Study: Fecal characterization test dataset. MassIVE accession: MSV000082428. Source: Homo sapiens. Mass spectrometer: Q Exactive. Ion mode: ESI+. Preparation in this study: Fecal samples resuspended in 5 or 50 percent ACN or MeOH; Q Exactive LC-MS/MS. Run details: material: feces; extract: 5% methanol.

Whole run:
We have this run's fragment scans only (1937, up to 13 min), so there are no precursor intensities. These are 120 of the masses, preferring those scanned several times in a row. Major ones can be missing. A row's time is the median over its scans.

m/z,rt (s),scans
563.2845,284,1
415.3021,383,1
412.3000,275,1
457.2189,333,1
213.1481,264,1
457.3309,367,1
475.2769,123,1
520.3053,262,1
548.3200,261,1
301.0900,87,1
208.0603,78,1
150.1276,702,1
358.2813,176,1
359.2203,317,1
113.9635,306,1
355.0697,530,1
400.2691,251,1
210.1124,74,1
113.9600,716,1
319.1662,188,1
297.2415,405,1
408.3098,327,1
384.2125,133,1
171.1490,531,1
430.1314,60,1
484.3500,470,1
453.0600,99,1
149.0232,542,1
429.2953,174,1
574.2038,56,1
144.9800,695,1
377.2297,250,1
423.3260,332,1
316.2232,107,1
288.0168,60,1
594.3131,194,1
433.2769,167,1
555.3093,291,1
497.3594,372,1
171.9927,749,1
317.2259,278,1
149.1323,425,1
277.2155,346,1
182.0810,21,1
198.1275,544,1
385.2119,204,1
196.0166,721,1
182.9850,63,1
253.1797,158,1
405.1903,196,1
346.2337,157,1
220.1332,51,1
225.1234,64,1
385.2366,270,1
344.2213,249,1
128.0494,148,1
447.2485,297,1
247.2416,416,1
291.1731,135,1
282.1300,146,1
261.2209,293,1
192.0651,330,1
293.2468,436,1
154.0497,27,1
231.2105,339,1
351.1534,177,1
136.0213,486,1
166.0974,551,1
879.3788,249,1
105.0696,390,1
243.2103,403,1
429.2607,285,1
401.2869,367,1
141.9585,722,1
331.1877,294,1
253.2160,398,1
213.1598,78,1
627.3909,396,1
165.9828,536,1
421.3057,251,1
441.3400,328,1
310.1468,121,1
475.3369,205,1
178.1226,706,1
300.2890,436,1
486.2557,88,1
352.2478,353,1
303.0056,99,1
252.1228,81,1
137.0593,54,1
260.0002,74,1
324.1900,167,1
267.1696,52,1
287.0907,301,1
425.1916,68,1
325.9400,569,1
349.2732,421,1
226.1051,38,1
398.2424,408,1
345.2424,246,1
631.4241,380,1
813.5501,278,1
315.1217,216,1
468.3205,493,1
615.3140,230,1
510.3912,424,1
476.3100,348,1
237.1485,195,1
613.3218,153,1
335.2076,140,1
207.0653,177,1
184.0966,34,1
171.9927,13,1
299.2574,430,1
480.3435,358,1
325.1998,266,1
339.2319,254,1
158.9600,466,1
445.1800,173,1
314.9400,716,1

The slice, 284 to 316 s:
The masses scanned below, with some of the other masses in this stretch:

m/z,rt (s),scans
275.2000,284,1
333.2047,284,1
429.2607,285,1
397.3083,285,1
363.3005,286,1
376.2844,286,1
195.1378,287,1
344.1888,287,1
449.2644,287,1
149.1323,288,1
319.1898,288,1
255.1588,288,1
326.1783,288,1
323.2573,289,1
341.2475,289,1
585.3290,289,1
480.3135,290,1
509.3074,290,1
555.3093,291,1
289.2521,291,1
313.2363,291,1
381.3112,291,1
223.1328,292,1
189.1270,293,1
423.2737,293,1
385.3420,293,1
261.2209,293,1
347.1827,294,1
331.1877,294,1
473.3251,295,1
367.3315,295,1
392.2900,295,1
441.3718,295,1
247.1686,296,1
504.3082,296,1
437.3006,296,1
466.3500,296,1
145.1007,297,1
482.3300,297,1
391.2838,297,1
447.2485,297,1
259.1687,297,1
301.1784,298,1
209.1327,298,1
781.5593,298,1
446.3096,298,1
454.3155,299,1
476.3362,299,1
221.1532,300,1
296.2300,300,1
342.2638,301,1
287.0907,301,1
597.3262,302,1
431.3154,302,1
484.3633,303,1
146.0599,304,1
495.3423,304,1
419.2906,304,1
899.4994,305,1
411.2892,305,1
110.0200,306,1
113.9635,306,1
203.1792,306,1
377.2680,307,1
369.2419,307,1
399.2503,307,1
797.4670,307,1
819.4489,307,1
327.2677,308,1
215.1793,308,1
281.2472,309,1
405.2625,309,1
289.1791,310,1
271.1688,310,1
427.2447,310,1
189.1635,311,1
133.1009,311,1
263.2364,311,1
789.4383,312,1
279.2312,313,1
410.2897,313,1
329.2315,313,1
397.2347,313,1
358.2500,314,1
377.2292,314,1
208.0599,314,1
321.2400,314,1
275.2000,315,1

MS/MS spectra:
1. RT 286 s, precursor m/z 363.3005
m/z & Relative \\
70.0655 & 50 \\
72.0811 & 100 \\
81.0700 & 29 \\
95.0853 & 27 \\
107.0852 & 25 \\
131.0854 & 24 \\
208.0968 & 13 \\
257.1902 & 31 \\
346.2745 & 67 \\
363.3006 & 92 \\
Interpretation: Tentative composition C22H39N2O2+.
Peak formulas, by exact mass:
m/z 363.3006 precursor
m/z 346.2745 C22H36NO2+ (loss of NH3)
m/z 131.0854 C10H11+
m/z 107.0852 C8H11+
m/z 95.0853 C7H11+
m/z 81.0700 C6H9+
m/z 72.0811 C4H10N+
m/z 70.0655 C4H8N+

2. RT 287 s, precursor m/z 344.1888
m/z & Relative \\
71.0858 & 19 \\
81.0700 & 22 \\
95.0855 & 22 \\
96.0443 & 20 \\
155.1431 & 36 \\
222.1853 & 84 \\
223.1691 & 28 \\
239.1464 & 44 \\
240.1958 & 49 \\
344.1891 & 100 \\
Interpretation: C17H30NO4S+; most likely C17H29NO4S as [M+H]+. No structure assigned. Class: Carboxylic acids and derivatives.
Peak formulas, by exact mass:
m/z 344.1891 precursor
m/z 240.1958 C14H26NO2+
m/z 239.1464 C14H23OS+
m/z 223.1691 C14H23O2+
m/z 222.1853 C14H24NO+
m/z 155.1431 C10H19O+
m/z 96.0443 C5H6NO+
m/z 95.0855 C7H11+
m/z 81.0700 C6H9+
m/z 71.0858 C5H11+

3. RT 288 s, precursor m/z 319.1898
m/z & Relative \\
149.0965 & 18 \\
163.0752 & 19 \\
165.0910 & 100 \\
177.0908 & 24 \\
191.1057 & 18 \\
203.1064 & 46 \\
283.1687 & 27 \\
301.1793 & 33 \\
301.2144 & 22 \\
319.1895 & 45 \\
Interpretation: Ion formula C19H27O4+; adduct and structure open.
Peak formulas, by exact mass:
m/z 319.1895 precursor
m/z 301.1793 C19H25O3+ (loss of H2O)
m/z 283.1687 C19H23O2+ (loss of 2 H2O)
m/z 203.1064 C13H15O2+
m/z 191.1057 C12H15O2+
m/z 177.0908 C11H13O2+
m/z 165.0910 C10H13O2+
m/z 163.0752 C10H11O2+
m/z 149.0965 C10H13O+

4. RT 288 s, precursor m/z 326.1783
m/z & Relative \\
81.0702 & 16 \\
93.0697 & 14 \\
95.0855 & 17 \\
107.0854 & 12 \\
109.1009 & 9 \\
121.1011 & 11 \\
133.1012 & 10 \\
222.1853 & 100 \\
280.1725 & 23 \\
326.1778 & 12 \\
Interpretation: Comes out with scan 2, and the two masses fit one molecule, C17H29NO4S, as [M+H]+ there and [M+H-H2O]+ here. The ion is then C17H28NO3S+.
Peak formulas, by exact mass:
m/z 326.1778 precursor
m/z 280.1725 C16H26NOS+ (loss of CH2O2)
m/z 222.1853 C14H24NO+
m/z 133.1012 C10H13+
m/z 121.1011 C9H13+
m/z 109.1009 C8H13+
m/z 107.0854 C8H11+
m/z 95.0855 C7H11+
m/z 93.0697 C7H9+
m/z 81.0702 C6H9+

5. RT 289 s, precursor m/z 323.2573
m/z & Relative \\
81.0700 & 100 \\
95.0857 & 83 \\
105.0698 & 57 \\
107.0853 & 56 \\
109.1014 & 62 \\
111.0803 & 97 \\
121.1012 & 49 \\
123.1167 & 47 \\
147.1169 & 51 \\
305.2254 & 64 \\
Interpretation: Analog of FA 18:4 ethyl ester; mass difference +18.0106, +H2O. That gives C20H35O3+. Treat the relationship as a lead only.
Peak formulas, by exact mass:
m/z 147.1169 C11H15+
m/z 123.1167 C9H15+
m/z 121.1012 C9H13+
m/z 111.0803 C7H11O+
m/z 109.1014 C8H13+
m/z 107.0853 C8H11+
m/z 105.0698 C8H9+
m/z 95.0857 C7H11+
m/z 81.0700 C6H9+

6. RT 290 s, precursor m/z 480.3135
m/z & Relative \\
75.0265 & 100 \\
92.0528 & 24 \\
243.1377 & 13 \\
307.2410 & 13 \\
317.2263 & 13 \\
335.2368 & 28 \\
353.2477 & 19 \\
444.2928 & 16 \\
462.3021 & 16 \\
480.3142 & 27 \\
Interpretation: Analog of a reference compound (CSCCNC1CCC2(C)C(C1)CC(O)C1C2CC(O)C2(C)C(C(C)CCC(=O)O)CCC12); mass difference -2.0157, -H2. That gives C27H45NO4S ([M+H]+). The formula is firmer than the structure.
Peak formulas, by exact mass:
m/z 480.3142 precursor
m/z 462.3021 C27H44NO3S+ (loss of H2O)
m/z 444.2928 C27H42NO2S+ (loss of 2 H2O)
m/z 353.2477 C24H33O2+
m/z 335.2368 C24H31O+
m/z 317.2263 C24H29+
m/z 243.1377 C16H19O2+
m/z 92.0528 C3H10NS+
m/z 75.0265 C3H7S+

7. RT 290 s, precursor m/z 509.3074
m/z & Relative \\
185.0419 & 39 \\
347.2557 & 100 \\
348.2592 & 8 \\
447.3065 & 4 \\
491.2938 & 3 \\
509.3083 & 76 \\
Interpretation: C26H46NaO8+; most likely C26H46O8 as [M+Na]+. No structure assigned. Class: Prenol lipids.
Peak formulas, by exact mass:
m/z 509.3083 precursor
m/z 347.2557 C20H36NaO3+
m/z 185.0419 C6H10NaO5+

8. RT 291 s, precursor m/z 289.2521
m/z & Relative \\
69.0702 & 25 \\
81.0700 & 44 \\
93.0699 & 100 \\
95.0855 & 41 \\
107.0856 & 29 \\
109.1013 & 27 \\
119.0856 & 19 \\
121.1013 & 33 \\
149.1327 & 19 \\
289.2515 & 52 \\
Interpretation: Ion formula C20H33O+; adduct and structure open. Class: Prenol lipids.
Peak formulas, by exact mass:
m/z 289.2515 precursor
m/z 149.1327 C11H17+
m/z 121.1013 C9H13+
m/z 119.0856 C9H11+
m/z 109.1013 C8H13+
m/z 107.0856 C8H11+
m/z 95.0855 C7H11+
m/z 93.0699 C7H9+
m/z 81.0700 C6H9+
m/z 69.0702 C5H9+

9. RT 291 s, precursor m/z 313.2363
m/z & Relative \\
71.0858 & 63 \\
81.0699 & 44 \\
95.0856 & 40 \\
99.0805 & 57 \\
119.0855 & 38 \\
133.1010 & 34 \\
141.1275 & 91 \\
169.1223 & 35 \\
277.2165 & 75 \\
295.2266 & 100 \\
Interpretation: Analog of FA 18:2;O; mass difference +15.9949, +O. Formula C18H32O4, [M+H]+. The formula is firmer than the structure.
Peak formulas, by exact mass:
m/z 295.2266 C18H31O3+ (loss of H2O)
m/z 277.2165 C18H29O2+ (loss of 2 H2O)
m/z 169.1223 C10H17O2+
m/z 133.1010 C10H13+
m/z 119.0855 C9H11+
m/z 99.0805 C6H11O+
m/z 95.0856 C7H11+
m/z 81.0699 C6H9+
m/z 71.0858 C5H11+

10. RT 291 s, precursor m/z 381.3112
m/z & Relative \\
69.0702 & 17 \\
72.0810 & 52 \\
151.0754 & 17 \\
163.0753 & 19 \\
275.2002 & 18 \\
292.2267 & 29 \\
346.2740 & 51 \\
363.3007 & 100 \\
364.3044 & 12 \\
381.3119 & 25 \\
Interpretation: C22H41N2O3+; most likely C22H40N2O3 as [M+H]+. No structure assigned.
Peak formulas, by exact mass:
m/z 381.3119 precursor
m/z 363.3007 C22H39N2O2+ (loss of H2O)
m/z 346.2740 C22H36NO2+ (loss of H2O + NH3)
m/z 292.2267 C18H30NO2+ (loss of C4H11NO)
m/z 163.0753 C10H11O2+
m/z 151.0754 C9H11O2+
m/z 72.0810 C4H10N+
m/z 69.0702 C5H9+

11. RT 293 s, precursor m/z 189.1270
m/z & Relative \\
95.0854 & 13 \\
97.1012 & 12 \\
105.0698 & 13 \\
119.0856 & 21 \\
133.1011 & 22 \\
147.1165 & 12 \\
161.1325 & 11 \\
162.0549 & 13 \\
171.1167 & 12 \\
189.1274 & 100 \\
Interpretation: Ion formula C13H17O+; adduct and structure open.
Peak formulas, by exact mass:
m/z 189.1274 precursor
m/z 171.1167 C13H15+ (loss of H2O)
m/z 161.1325 C12H17+ (loss of CO)
m/z 147.1165 C11H15+ (loss of C2H2O)
m/z 133.1011 C10H13+ (loss of C3H4O)
m/z 119.0856 C9H11+ (loss of C4H6O)
m/z 105.0698 C8H9+ (loss of C5H8O)
m/z 97.1012 C7H13+ (loss of C6H4O)
m/z 95.0854 C7H11+ (loss of C6H6O)

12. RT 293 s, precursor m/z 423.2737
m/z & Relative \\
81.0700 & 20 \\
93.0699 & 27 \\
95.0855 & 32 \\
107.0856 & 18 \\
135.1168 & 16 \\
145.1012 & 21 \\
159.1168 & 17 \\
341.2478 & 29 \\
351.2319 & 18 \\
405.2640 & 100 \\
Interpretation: C24H39O6+; most likely C24H38O6 as [M+H]+. No structure assigned.
Peak formulas, by exact mass:
m/z 405.2640 C24H37O5+ (loss of H2O)
m/z 351.2319 C24H31O2+
m/z 341.2478 C23H33O2+
m/z 159.1168 C12H15+
m/z 145.1012 C11H13+
m/z 135.1168 C10H15+
m/z 107.0856 C8H11+
m/z 95.0855 C7H11+
m/z 93.0699 C7H9+
m/z 81.0700 C6H9+

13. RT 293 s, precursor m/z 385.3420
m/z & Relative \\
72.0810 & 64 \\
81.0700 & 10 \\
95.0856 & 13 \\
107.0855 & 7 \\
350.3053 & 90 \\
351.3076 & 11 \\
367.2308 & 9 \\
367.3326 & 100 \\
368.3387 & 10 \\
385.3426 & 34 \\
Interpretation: C22H45N2O3+; most likely C22H44N2O3 as [M+H]+. No structure assigned.
Peak formulas, by exact mass:
m/z 385.3426 precursor
m/z 367.3326 C22H43N2O2+ (loss of H2O)
m/z 350.3053 C22H40NO2+ (loss of H2O + NH3)
m/z 107.0855 C8H11+
m/z 95.0856 C7H11+
m/z 81.0700 C6H9+
m/z 72.0810 C4H10N+

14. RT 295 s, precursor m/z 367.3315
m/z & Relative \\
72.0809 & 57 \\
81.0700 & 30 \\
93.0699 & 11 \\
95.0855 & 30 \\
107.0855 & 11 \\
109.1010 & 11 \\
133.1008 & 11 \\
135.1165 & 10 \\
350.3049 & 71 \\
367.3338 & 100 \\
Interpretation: Elutes with scan 13, and together they fit one molecule, C22H44N2O3, as [M+H]+ there and [M+H-H2O]+ here. That would make the ion C22H43N2O2+.
Peak formulas, by exact mass:
m/z 367.3338 precursor
m/z 350.3049 C22H40NO2+ (loss of NH3)
m/z 135.1165 C10H15+
m/z 133.1008 C10H13+
m/z 109.1010 C8H13+
m/z 107.0855 C8H11+
m/z 95.0855 C7H11+
m/z 93.0699 C7H9+
m/z 81.0700 C6H9+
m/z 72.0809 C4H10N+

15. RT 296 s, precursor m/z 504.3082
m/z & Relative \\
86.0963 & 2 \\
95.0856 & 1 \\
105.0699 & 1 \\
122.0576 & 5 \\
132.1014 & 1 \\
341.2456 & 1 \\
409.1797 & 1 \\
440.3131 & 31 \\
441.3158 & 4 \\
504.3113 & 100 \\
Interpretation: Ion formula C27H47KNO5+; adduct and structure open. This ion alone may not settle the call.

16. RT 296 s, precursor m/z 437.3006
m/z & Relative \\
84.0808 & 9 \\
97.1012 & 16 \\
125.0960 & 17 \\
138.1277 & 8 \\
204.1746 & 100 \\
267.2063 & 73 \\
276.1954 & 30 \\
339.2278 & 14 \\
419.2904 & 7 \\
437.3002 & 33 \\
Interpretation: Tentative composition C24H41N2O5+.
Peak formulas, by exact mass:
m/z 437.3002 precursor
m/z 419.2904 C24H39N2O4+ (loss of H2O)
m/z 339.2278 C18H31N2O4+ (loss of C6H10O)
m/z 276.1954 C17H26NO2+
m/z 267.2063 C15H27N2O2+
m/z 204.1746 C14H22N+
m/z 138.1277 C9H16N+
m/z 125.0960 C8H13O+
m/z 97.1012 C7H13+
m/z 84.0808 C5H10N+

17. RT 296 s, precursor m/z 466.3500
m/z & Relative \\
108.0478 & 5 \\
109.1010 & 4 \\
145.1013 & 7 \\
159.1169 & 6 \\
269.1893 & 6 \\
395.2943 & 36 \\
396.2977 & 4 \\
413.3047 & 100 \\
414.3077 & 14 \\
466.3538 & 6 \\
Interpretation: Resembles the [M+NH4]+ spectrum of trihydroxycholestanoic acid (CC(CCCC(C)C1CCC2C3C(O)CC4CC(O)CCC4(C)C3CC(O)C12C)C(=O)O, m/z 468.3684); the precursor differs by -H2. Ion C27H48NO5+, neutral C27H44O5. Suggests two fewer hydrogens (one more ring or double bond). The link is tentative.
Peak formulas, by exact mass:
m/z 466.3538 precursor
m/z 413.3047 C27H41O3+ (loss of 2 H2O + NH3)
m/z 395.2943 C27H39O2+
m/z 159.1169 C12H15+
m/z 145.1013 C11H13+
m/z 109.1010 C8H13+

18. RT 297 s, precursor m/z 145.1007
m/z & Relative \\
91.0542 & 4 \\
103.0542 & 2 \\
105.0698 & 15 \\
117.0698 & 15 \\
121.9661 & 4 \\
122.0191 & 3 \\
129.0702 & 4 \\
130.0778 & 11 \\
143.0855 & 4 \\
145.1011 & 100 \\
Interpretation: Ion formula C11H13+; adduct and structure open. May be an in-source fragment.
Peak formulas, by exact mass:
m/z 145.1011 precursor
m/z 130.0778 C10H10+•
m/z 129.0702 C10H9+ (loss of CH4)
m/z 117.0698 C9H9+ (loss of C2H4)
m/z 105.0698 C8H9+ (loss of C3H4)
m/z 103.0542 C8H7+ (loss of C3H6)
m/z 91.0542 C7H7+ (loss of C4H6)

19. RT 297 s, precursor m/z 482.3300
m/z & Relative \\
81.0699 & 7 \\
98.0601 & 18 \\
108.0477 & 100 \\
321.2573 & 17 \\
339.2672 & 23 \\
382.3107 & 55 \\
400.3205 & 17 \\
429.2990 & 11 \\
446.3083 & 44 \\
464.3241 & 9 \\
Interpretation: C27H48NO4S+; most likely C27H47NO4S as [M+H]+. No structure assigned. Class: Steroids and steroid derivatives.
Peak formulas, by exact mass:
m/z 446.3083 C27H44NO2S+ (loss of 2 H2O)
m/z 400.3205 C26H42NO2+
m/z 382.3107 C26H40NO+
m/z 339.2672 C24H35O+
m/z 321.2573 C24H33+
m/z 108.0477 C3H10NOS+
m/z 98.0601 C5H8NO+
m/z 81.0699 C6H9+
Chance of each structure for C27H47NO4S [M+H]+:
CC(CCC(=O)NCCS(C)=O)C1CCC2C3C(O)CC4CC(O)CCC4(C)C3CCC12C: 0.16
CC(CCC(=O)NCCS(C)=O)C1CCC2C3CCC4CC(O)CCC4(C)C3CC(O)C12C: 0.15
CC(CCC(=O)NCCS(C)=O)C1CCC2C3CC(O)C4CC(O)CCC4(C)C3CCC12C (in silico): 0.03
other: 0.66

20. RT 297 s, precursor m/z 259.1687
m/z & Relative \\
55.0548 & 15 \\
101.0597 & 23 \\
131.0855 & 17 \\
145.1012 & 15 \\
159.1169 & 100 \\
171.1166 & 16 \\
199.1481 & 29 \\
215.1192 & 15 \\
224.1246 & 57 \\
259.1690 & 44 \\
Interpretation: Ion formula C17H23O2+; adduct and structure open.
Peak formulas, by exact mass:
m/z 259.1690 precursor
m/z 199.1481 C15H19+ (loss of C2H4O2)
m/z 171.1166 C13H15+ (loss of C4H8O2)
m/z 159.1169 C12H15+
m/z 145.1012 C11H13+
m/z 131.0855 C10H11+
m/z 101.0597 C5H9O2+
m/z 55.0548 C4H7+

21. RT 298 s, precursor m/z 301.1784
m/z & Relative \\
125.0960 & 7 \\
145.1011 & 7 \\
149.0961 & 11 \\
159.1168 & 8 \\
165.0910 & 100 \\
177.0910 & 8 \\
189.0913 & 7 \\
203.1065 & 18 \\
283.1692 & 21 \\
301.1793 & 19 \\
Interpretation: Ion formula C19H25O3+; adduct and structure open.
Peak formulas, by exact mass:
m/z 301.1793 precursor
m/z 283.1692 C19H23O2+ (loss of H2O)
m/z 203.1065 C13H15O2+ (loss of C6H10O)
m/z 189.0913 C12H13O2+
m/z 177.0910 C11H13O2+
m/z 165.0910 C10H13O2+
m/z 159.1168 C12H15+
m/z 149.0961 C10H13O+
m/z 145.1011 C11H13+
m/z 125.0960 C8H13O+

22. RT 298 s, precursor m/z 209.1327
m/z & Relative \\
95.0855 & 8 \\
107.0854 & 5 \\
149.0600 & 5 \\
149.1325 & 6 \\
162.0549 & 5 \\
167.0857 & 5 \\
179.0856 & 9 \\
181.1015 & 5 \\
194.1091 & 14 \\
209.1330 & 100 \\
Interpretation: Tentative composition C16H17+.
Peak formulas, by exact mass:
m/z 209.1330 precursor
m/z 194.1091 C15H14+•
m/z 181.1015 C14H13+ (loss of C2H4)
m/z 179.0856 C14H11+ (loss of C2H6)
m/z 167.0857 C13H11+ (loss of C3H6)
m/z 107.0854 C8H11+
m/z 95.0855 C7H11+

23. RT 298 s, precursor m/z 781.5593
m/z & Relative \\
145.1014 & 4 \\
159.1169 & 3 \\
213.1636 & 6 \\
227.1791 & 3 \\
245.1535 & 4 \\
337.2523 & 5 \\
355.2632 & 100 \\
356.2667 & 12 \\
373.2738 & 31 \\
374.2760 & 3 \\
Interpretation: Ion formula C48H77O8+; adduct and structure open. Class: Steroids and steroid derivatives.
Peak formulas, by exact mass:
m/z 373.2738 C24H37O3+
m/z 355.2632 C24H35O2+
m/z 337.2523 C24H33O+
m/z 213.1636 C16H21+
m/z 145.1014 C11H13+

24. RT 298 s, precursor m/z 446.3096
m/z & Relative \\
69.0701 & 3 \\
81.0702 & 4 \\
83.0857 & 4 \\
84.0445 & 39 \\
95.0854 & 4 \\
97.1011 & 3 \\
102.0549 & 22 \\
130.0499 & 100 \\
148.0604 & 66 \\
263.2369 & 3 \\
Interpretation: C23H44NO7+; most likely C23H43NO7 as [M+H]+. No structure assigned. Class: Carboxylic acids and derivatives.
Peak formulas, by exact mass:
m/z 148.0604 C5H10NO4+
m/z 130.0499 C5H8NO3+
m/z 102.0549 C4H8NO2+
m/z 84.0445 C4H6NO+
m/z 83.0857 C6H11+
m/z 81.0702 C6H9+
Chance of each structure for C23H43NO7 [M+H]+:
CCCCCCCCC(O)C(O)CCCCCCCC(=O)NC(CCC(=O)O)C(=O)O (in silico): 0.06
O=C(O)CCC(NC(=O)CC(O)CCCCCCCCCCCCCCCO)C(=O)O (in silico): 0.05
CCCCCC(OC(=O)CCC(N)C(=O)O)C(O)CCCCCCCCCCC(=O)O: 0.05
other: 0.84

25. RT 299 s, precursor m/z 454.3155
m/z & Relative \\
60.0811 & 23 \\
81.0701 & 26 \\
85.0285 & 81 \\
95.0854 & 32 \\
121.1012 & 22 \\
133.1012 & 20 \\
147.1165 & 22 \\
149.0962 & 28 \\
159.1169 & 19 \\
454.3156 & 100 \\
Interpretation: [M+H]+ of CAR 18:3;O2, C25H43NO6 (rule-based lipid annotation).
Peak formulas, by exact mass:
m/z 454.3156 precursor
m/z 159.1169 C12H15+
m/z 149.0962 C10H13O+
m/z 147.1165 C11H15+
m/z 133.1012 C10H13+
m/z 121.1012 C9H13+
m/z 95.0854 C7H11+
m/z 85.0285 C4H5O2+
m/z 81.0701 C6H9+
m/z 60.0811 C3H10N+

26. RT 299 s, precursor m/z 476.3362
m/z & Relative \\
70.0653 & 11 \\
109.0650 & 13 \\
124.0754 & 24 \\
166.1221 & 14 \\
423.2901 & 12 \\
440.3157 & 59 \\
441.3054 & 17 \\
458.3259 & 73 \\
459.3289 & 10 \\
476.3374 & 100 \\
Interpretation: Ion formula C28H46NO5+; adduct and structure open.
Peak formulas, by exact mass:
m/z 476.3374 precursor
m/z 458.3259 C28H44NO4+ (loss of H2O)
m/z 440.3157 C28H42NO3+ (loss of 2 H2O)
m/z 423.2901 C28H39O3+ (loss of 2 H2O + NH3)
m/z 166.1221 C10H16NO+
m/z 124.0754 C7H10NO+
m/z 109.0650 C7H9O+
m/z 70.0653 C4H8N+

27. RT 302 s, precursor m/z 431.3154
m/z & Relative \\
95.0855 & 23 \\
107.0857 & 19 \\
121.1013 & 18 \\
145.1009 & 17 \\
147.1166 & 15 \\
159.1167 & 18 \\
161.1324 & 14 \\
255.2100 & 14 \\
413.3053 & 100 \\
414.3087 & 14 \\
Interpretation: Ion formula C27H43O4+; adduct and structure open. Class: Steroids and steroid derivatives.
Peak formulas, by exact mass:
m/z 413.3053 C27H41O3+ (loss of H2O)
m/z 255.2100 C19H27+
m/z 161.1324 C12H17+
m/z 159.1167 C12H15+
m/z 147.1166 C11H15+
m/z 145.1009 C11H13+
m/z 121.1013 C9H13+
m/z 107.0857 C8H11+
m/z 95.0855 C7H11+

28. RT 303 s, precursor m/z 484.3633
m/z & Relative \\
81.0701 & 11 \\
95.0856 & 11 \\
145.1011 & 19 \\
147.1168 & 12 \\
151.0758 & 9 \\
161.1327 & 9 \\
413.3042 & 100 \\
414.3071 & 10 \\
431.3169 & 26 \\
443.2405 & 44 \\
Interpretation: Likely CC(CCCC(CO)C(=O)O)C1CCC2C3C(O)CC4CC(O)CCC4(C)C3CC(O)C12C or a close isomer (C27H46O6, [M+NH4]+). Class: Steroids and steroid derivatives.
Peak formulas, by exact mass:
m/z 431.3169 C27H43O4+ (loss of 2 H2O + NH3)
m/z 413.3042 C27H41O3+
m/z 161.1327 C12H17+
m/z 151.0758 C9H11O2+
m/z 147.1168 C11H15+
m/z 145.1011 C11H13+
m/z 95.0856 C7H11+
m/z 81.0701 C6H9+
Chance of each structure for C27H46O6 [M+NH4]+:
CC(CCCC(CO)C(=O)O)C1CCC2C3C(O)CC4CC(O)CCC4(C)C3CC(O)C12C: 0.08
CC(CCC(O)C(C)C(=O)O)C1CCC2C3C(O)CC4CC(O)CCC4(C)C3CC(O)C12C: 0.07
CC(CCCC(C)C1CCC2C3C(O)CC4CC(O)CC(O)C4(C)C3CC(O)C12C)C(=O)O: 0.03
other: 0.82

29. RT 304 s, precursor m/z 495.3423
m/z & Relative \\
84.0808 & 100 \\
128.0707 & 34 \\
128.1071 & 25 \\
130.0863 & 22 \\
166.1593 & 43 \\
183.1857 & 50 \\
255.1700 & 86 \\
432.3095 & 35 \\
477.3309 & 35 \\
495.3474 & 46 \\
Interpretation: Ion formula C27H47N2O6+; adduct and structure open. Class: Carboxylic acids and derivatives.
Peak formulas, by exact mass:
m/z 495.3474 precursor
m/z 477.3309 C27H45N2O5+ (loss of H2O)
m/z 432.3095 C26H42NO4+ (loss of CH5NO2)
m/z 255.1700 C13H23N2O3+
m/z 183.1857 C11H23N2+
m/z 166.1593 C11H20N+
m/z 130.0863 C6H12NO2+
m/z 128.1071 C7H14NO+
m/z 128.0707 C6H10NO2+
m/z 84.0808 C5H10N+

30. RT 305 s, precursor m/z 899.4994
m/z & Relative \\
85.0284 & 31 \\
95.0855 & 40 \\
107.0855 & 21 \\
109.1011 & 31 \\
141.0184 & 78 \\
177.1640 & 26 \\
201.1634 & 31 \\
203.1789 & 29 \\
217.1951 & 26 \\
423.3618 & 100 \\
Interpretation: Ion formula C46H75O17+; adduct and structure open.
Peak formulas, by exact mass:
m/z 423.3618 C30H47O+
m/z 217.1951 C16H25+
m/z 203.1789 C15H23+
m/z 201.1634 C15H21+
m/z 177.1640 C13H21+
m/z 141.0184 C6H5O4+
m/z 109.1011 C8H13+
m/z 107.0855 C8H11+
m/z 95.0855 C7H11+
m/z 85.0284 C4H5O2+

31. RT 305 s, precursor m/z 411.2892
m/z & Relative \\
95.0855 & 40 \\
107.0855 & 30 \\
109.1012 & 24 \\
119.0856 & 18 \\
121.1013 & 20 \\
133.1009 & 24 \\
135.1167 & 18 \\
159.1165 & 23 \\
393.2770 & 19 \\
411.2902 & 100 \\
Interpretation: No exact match. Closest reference: enoxolone, CC1(C(=O)O)CCC2(C)CCC3(C)C(=CC(=O)C4C5(C)CCC(O)C(C)(C)C5CCC43C)C2C1 ([M+H-H2O]+ 453.3363), shifted by -42.0470 (-C3H6). That gives C27H39O3+. Treat the relationship as a lead only.
Peak formulas, by exact mass:
m/z 411.2902 precursor
m/z 393.2770 C27H37O2+ (loss of H2O)
m/z 159.1165 C12H15+
m/z 135.1167 C10H15+
m/z 133.1009 C10H13+
m/z 121.1013 C9H13+
m/z 119.0856 C9H11+
m/z 109.1012 C8H13+
m/z 107.0855 C8H11+
m/z 95.0855 C7H11+

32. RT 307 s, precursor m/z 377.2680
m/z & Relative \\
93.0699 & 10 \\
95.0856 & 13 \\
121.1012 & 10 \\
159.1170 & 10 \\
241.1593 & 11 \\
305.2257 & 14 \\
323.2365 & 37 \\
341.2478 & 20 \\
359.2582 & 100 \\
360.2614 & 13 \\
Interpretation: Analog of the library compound (CC(CCC(=O)O)C1CCC2C3C(=O)CC4CC(=O)CCC4(C)C3CCC12C); mass difference -12.0000, -C. That gives C23H36O4 ([M+H]+). The formula is firmer than the structure.
Peak formulas, by exact mass:
m/z 359.2582 C23H35O3+ (loss of H2O)
m/z 341.2478 C23H33O2+ (loss of 2 H2O)
m/z 323.2365 C23H31O+ (loss of 3 H2O)
m/z 305.2257 C23H29+
m/z 159.1170 C12H15+
m/z 121.1012 C9H13+
m/z 95.0856 C7H11+
m/z 93.0699 C7H9+

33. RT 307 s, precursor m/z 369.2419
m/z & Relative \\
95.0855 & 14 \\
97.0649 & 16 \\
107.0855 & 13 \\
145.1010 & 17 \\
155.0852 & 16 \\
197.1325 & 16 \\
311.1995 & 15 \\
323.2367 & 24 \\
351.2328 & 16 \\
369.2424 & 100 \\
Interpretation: Ion formula C24H33O3+; adduct and structure open. Class: Steroids and steroid derivatives.
Peak formulas, by exact mass:
m/z 369.2424 precursor
m/z 351.2328 C24H31O2+ (loss of H2O)
m/z 323.2367 C23H31O+ (loss of CH2O2)
m/z 311.1995 C21H27O2+ (loss of C3H6O)
m/z 197.1325 C15H17+
m/z 155.0852 C12H11+
m/z 145.1010 C11H13+
m/z 107.0855 C8H11+
m/z 97.0649 C6H9O+
m/z 95.0855 C7H11+

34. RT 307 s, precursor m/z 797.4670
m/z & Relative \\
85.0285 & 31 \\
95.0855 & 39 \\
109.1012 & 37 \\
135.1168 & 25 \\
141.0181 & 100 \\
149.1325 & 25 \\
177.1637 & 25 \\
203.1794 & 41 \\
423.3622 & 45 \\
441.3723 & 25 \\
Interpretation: Tentatively Soyasaponin III, CC1(C)CC(O)C2(C)CCC3(C)C(=CCC4C5(C)CCC(OC6OC(C(=O)O)C(O)C(O)C6OC6OC(CO)C(O)C(O)C6O)C(C)(CO)C5CCC43C)C2C1 or a related isomer (C42H68O14, [M+H]+).
Peak formulas, by exact mass:
m/z 441.3723 C30H49O2+
m/z 423.3622 C30H47O+
m/z 203.1794 C15H23+
m/z 177.1637 C13H21+
m/z 149.1325 C11H17+
m/z 141.0181 C6H5O4+
m/z 135.1168 C10H15+
m/z 109.1012 C8H13+
m/z 95.0855 C7H11+
m/z 85.0285 C4H5O2+
Chance of each structure for C42H68O14 [M+H]+:
Soyasaponin III, CC1(C)CC(O)C2(C)CCC3(C)C(=CCC4C5(C)CCC(OC6OC(C(=O)O)C(O)C(O)C6OC6OC(CO)C(O)C(O)C6O)C(C)(CO)C5CCC43C)C2C1: 0.29
other: 0.71

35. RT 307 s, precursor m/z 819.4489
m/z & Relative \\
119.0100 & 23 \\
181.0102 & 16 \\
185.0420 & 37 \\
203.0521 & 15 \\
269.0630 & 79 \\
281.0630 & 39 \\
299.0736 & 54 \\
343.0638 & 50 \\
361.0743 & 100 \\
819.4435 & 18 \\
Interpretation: Comes out with scan 34, and together they fit one molecule, C42H68O14, as [M+H]+ there and [M+Na]+ here. The ion is then C42H68NaO14+.
Peak formulas, by exact mass:
m/z 819.4435 precursor
m/z 361.0743 C12H18NaO11+
m/z 343.0638 C12H16NaO10+
m/z 299.0736 C11H16NaO8+
m/z 281.0630 C11H14NaO7+
m/z 269.0630 C10H14NaO7+
m/z 203.0521 C6H12NaO6+
m/z 185.0420 C6H10NaO5+
m/z 181.0102 C6H6NaO5+
m/z 119.0100 C5H4NaO2+
Chance of each structure for C42H68O14 [M+Na]+:
Soyasaponin III, CC1(C)CC(O)C2(C)CCC3(C)C(=CCC4C5(C)CCC(OC6OC(C(=O)O)C(O)C(O)C6OC6OC(CO)C(O)C(O)C6O)C(C)(CO)C5CCC43C)C2C1: 0.47
CC1(C)CCC2(CO)C(O)CC3(C)C(=CCC4C5(C)CCC(OC6OC(C(=O)O)C(O)C(O)C6OC6OC(CO)C(O)C(O)C6O)C(C)(C)C5CCC43C)C2C1: 0.05
CC1(C)CCC2(C(=O)O)CCC3(C)C(CCC4C5(C)CCCC(C)(OC6OC(C(=O)O)C(O)C(O)C6OC6OC(CO)C(O)C(O)C6O)C5CCC43C)C2(C)C1: 0.04
other: 0.44

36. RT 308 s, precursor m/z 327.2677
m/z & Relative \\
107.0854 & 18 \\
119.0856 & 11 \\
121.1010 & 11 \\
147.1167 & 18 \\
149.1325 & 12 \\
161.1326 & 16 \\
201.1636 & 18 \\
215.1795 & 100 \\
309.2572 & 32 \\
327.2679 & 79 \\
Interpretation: Ion formula C23H35O+; adduct and structure open. Class: Steroids and steroid derivatives.
Peak formulas, by exact mass:
m/z 327.2679 precursor
m/z 309.2572 C23H33+ (loss of H2O)
m/z 215.1795 C16H23+
m/z 201.1636 C15H21+
m/z 161.1326 C12H17+
m/z 149.1325 C11H17+
m/z 147.1167 C11H15+
m/z 121.1010 C9H13+
m/z 119.0856 C9H11+
m/z 107.0854 C8H11+

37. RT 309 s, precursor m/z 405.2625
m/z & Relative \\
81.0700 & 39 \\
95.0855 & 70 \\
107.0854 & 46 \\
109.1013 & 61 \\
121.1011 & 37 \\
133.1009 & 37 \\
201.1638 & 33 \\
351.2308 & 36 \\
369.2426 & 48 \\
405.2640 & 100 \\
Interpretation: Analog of 12-Ketolithocholic acid (CC(CCC(=O)O)C1CCC2C3CCC4CC(O)CCC4(C)C3CC(=O)C12C); mass difference +13.9793, +O -H2. Formula C24H36O5, [M+H]+. The formula is firmer than the structure.
Peak formulas, by exact mass:
m/z 405.2640 precursor
m/z 369.2426 C24H33O3+ (loss of 2 H2O)
m/z 351.2308 C24H31O2+ (loss of 3 H2O)
m/z 201.1638 C15H21+
m/z 133.1009 C10H13+
m/z 121.1011 C9H13+
m/z 109.1013 C8H13+
m/z 107.0854 C8H11+
m/z 95.0855 C7H11+
m/z 81.0700 C6H9+

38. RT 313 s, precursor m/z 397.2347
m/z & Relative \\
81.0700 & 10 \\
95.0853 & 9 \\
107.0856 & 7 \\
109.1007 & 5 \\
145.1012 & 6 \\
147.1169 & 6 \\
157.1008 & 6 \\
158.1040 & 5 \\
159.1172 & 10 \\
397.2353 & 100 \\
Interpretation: C23H34NaO4+; most likely C23H34O4 as [M+Na]+. No structure assigned. Class: Steroids and steroid derivatives.
Peak formulas, by exact mass:
m/z 397.2353 precursor
m/z 159.1172 C12H15+
m/z 157.1008 C12H13+
m/z 147.1169 C11H15+
m/z 145.1012 C11H13+
m/z 109.1007 C8H13+
m/z 107.0856 C8H11+
m/z 95.0853 C7H11+
m/z 81.0700 C6H9+
Chance of each structure for C23H34O4 [M+Na]+:
Androstenediol diacetate, CC(=O)OC1CCC2(C)C(=CCC3C2CCC2(C)C(OC(C)=O)CCC32)C1: 0.22
CC(=O)OC1CCC2C3CC(OC(C)=O)C45CC4CCC5(C)C3CCC12C: 0.04
21-acetoxypregnenolone, CC(=O)OCC(=O)C1CCC2C3CC=C4CC(O)CCC4(C)C3CCC12C: 0.03
other: 0.71

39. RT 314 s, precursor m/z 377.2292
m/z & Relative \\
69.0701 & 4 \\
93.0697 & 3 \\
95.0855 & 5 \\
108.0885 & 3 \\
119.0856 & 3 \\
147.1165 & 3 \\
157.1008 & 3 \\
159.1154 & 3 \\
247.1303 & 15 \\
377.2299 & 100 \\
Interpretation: C20H34NaO5+; most likely C20H34O5 as [M+Na]+. No structure assigned. Class: Fatty Acyls.
Peak formulas, by exact mass:
m/z 377.2299 precursor
m/z 247.1303 C13H20NaO3+
m/z 157.1008 C12H13+
m/z 147.1165 C11H15+
m/z 119.0856 C9H11+
m/z 95.0855 C7H11+
m/z 93.0697 C7H9+
m/z 69.0701 C5H9+

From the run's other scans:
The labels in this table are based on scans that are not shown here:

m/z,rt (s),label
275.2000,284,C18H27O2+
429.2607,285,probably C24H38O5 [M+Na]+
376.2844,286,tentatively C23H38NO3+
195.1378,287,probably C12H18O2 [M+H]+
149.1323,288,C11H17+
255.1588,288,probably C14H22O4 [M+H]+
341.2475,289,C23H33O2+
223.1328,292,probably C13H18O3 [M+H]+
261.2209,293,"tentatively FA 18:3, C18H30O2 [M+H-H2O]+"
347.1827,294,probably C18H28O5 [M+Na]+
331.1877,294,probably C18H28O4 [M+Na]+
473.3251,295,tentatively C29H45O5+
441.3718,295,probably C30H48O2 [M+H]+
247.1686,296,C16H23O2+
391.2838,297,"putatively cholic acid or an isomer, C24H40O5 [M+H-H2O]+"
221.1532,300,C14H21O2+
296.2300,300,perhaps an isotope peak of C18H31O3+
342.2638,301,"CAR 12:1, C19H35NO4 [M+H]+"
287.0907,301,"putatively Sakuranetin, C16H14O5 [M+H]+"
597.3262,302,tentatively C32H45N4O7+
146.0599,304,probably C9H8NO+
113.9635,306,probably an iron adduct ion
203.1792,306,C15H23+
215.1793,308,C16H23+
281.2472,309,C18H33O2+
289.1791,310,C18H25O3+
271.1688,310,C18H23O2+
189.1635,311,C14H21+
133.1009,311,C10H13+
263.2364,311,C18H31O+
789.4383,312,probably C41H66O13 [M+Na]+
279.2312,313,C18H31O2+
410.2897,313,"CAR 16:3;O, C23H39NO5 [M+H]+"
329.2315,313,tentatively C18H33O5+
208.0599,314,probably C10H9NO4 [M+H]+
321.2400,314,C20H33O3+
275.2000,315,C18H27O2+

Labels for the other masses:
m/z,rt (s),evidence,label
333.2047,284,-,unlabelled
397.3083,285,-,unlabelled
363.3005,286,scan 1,tentatively C22H39N2O2+
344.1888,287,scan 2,probably C17H29NO4S [M+H]+
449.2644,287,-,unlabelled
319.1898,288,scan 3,C19H27O4+
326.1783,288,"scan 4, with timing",probably [M+H-H2O]+ of the molecule that gives 344.1888 (C17H29NO4S)
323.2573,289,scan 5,C20H35O3+
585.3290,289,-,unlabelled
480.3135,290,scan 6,probably C27H45NO4S [M+H]+
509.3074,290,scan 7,probably C26H46O8 [M+Na]+
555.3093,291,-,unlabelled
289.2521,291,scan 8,C20H33O+
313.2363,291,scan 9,probably C18H32O4 [M+H]+
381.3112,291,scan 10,probably C22H40N2O3 [M+H]+
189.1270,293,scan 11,C13H17O+
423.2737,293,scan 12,probably C24H38O6 [M+H]+
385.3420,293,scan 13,probably C22H44N2O3 [M+H]+
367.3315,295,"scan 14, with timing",probably [M+H-H2O]+ of the molecule that gives 385.3420 (C22H44N2O3)
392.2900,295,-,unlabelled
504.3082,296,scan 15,probably C27H47KNO5+
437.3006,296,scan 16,tentatively C24H41N2O5+
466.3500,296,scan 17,probably C27H44O5 [M+NH4]+
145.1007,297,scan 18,C11H13+
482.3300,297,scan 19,probably C27H47NO4S [M+H]+
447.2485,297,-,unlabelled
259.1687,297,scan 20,C17H23O2+
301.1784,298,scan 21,C19H25O3+
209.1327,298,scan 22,tentatively C16H17+
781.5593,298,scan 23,C48H77O8+
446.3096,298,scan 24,probably C23H43NO7 [M+H]+
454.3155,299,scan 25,"CAR 18:3;O2, C25H43NO6 [M+H]+"
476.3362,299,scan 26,C28H46NO5+
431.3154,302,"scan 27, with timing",probably [M+H-2H2O]+ of the molecule that gives 484.3633 (C27H46O6)
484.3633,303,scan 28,"likely CC(CCCC(CO)C(=O)O)C1CCC2C3C(O)CC4CC(O)CCC4(C)C3CC(O)C12C or an isomer, C27H46O6 [M+NH4]+"
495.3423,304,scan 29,C27H47N2O6+
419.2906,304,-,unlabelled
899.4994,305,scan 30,C46H75O17+
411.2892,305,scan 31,C27H39O3+
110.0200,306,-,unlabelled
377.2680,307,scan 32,probably C23H36O4 [M+H]+
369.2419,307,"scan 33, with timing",probably [M+H-2H2O]+ of the molecule that gives 405.2625 (C24H36O5)
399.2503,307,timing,probably [M+Na]+ of the molecule that gives 377.2680 (C23H36O4)
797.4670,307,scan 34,"tentatively Soyasaponin III or an isomer, C42H68O14 [M+H]+"
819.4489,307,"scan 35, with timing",probably [M+Na]+ of the molecule that gives 797.4670 (tentatively Soyasaponin III or an isomer)
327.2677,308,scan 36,C23H35O+
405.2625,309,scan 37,probably C24H36O5 [M+H]+
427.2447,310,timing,probably [M+Na]+ of the molecule that gives 405.2625 (C24H36O5)
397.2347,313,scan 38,probably C23H34O4 [M+Na]+
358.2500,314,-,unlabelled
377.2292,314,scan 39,probably C20H34O5 [M+Na]+

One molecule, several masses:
- At 287 s, 2 masses probably come from one molecule, C17H29NO4S: 344.1888 [M+H]+ and 326.1783 [M+H-H2O]+.
- At 293 s, 2 masses probably come from one molecule, C22H44N2O3: 385.3420 [M+H]+ and 367.3315 [M+H-H2O]+.
- At 303 s, 2 masses probably come from one molecule, likely CC(CCCC(CO)C(=O)O)C1CCC2C3C(O)CC4CC(O)CCC4(C)C3CC(O)C12C or an isomer (C27H46O6): 484.3633 [M+NH4]+ and 431.3154 [M+H-2H2O]+.
- At 307 s, 2 masses probably come from one molecule, C23H36O4: 377.2680 [M+H]+ and 399.2503 [M+Na]+.
- At 307 s, 2 masses probably come from one molecule, tentatively Soyasaponin III or an isomer (C42H68O14): 797.4670 [M+H]+ and 819.4489 [M+Na]+.
- At 309 s, 3 masses probably come from one molecule, C24H36O5: 405.2625 [M+H]+, 427.2447 [M+Na]+ and 369.2419 [M+H-2H2O]+.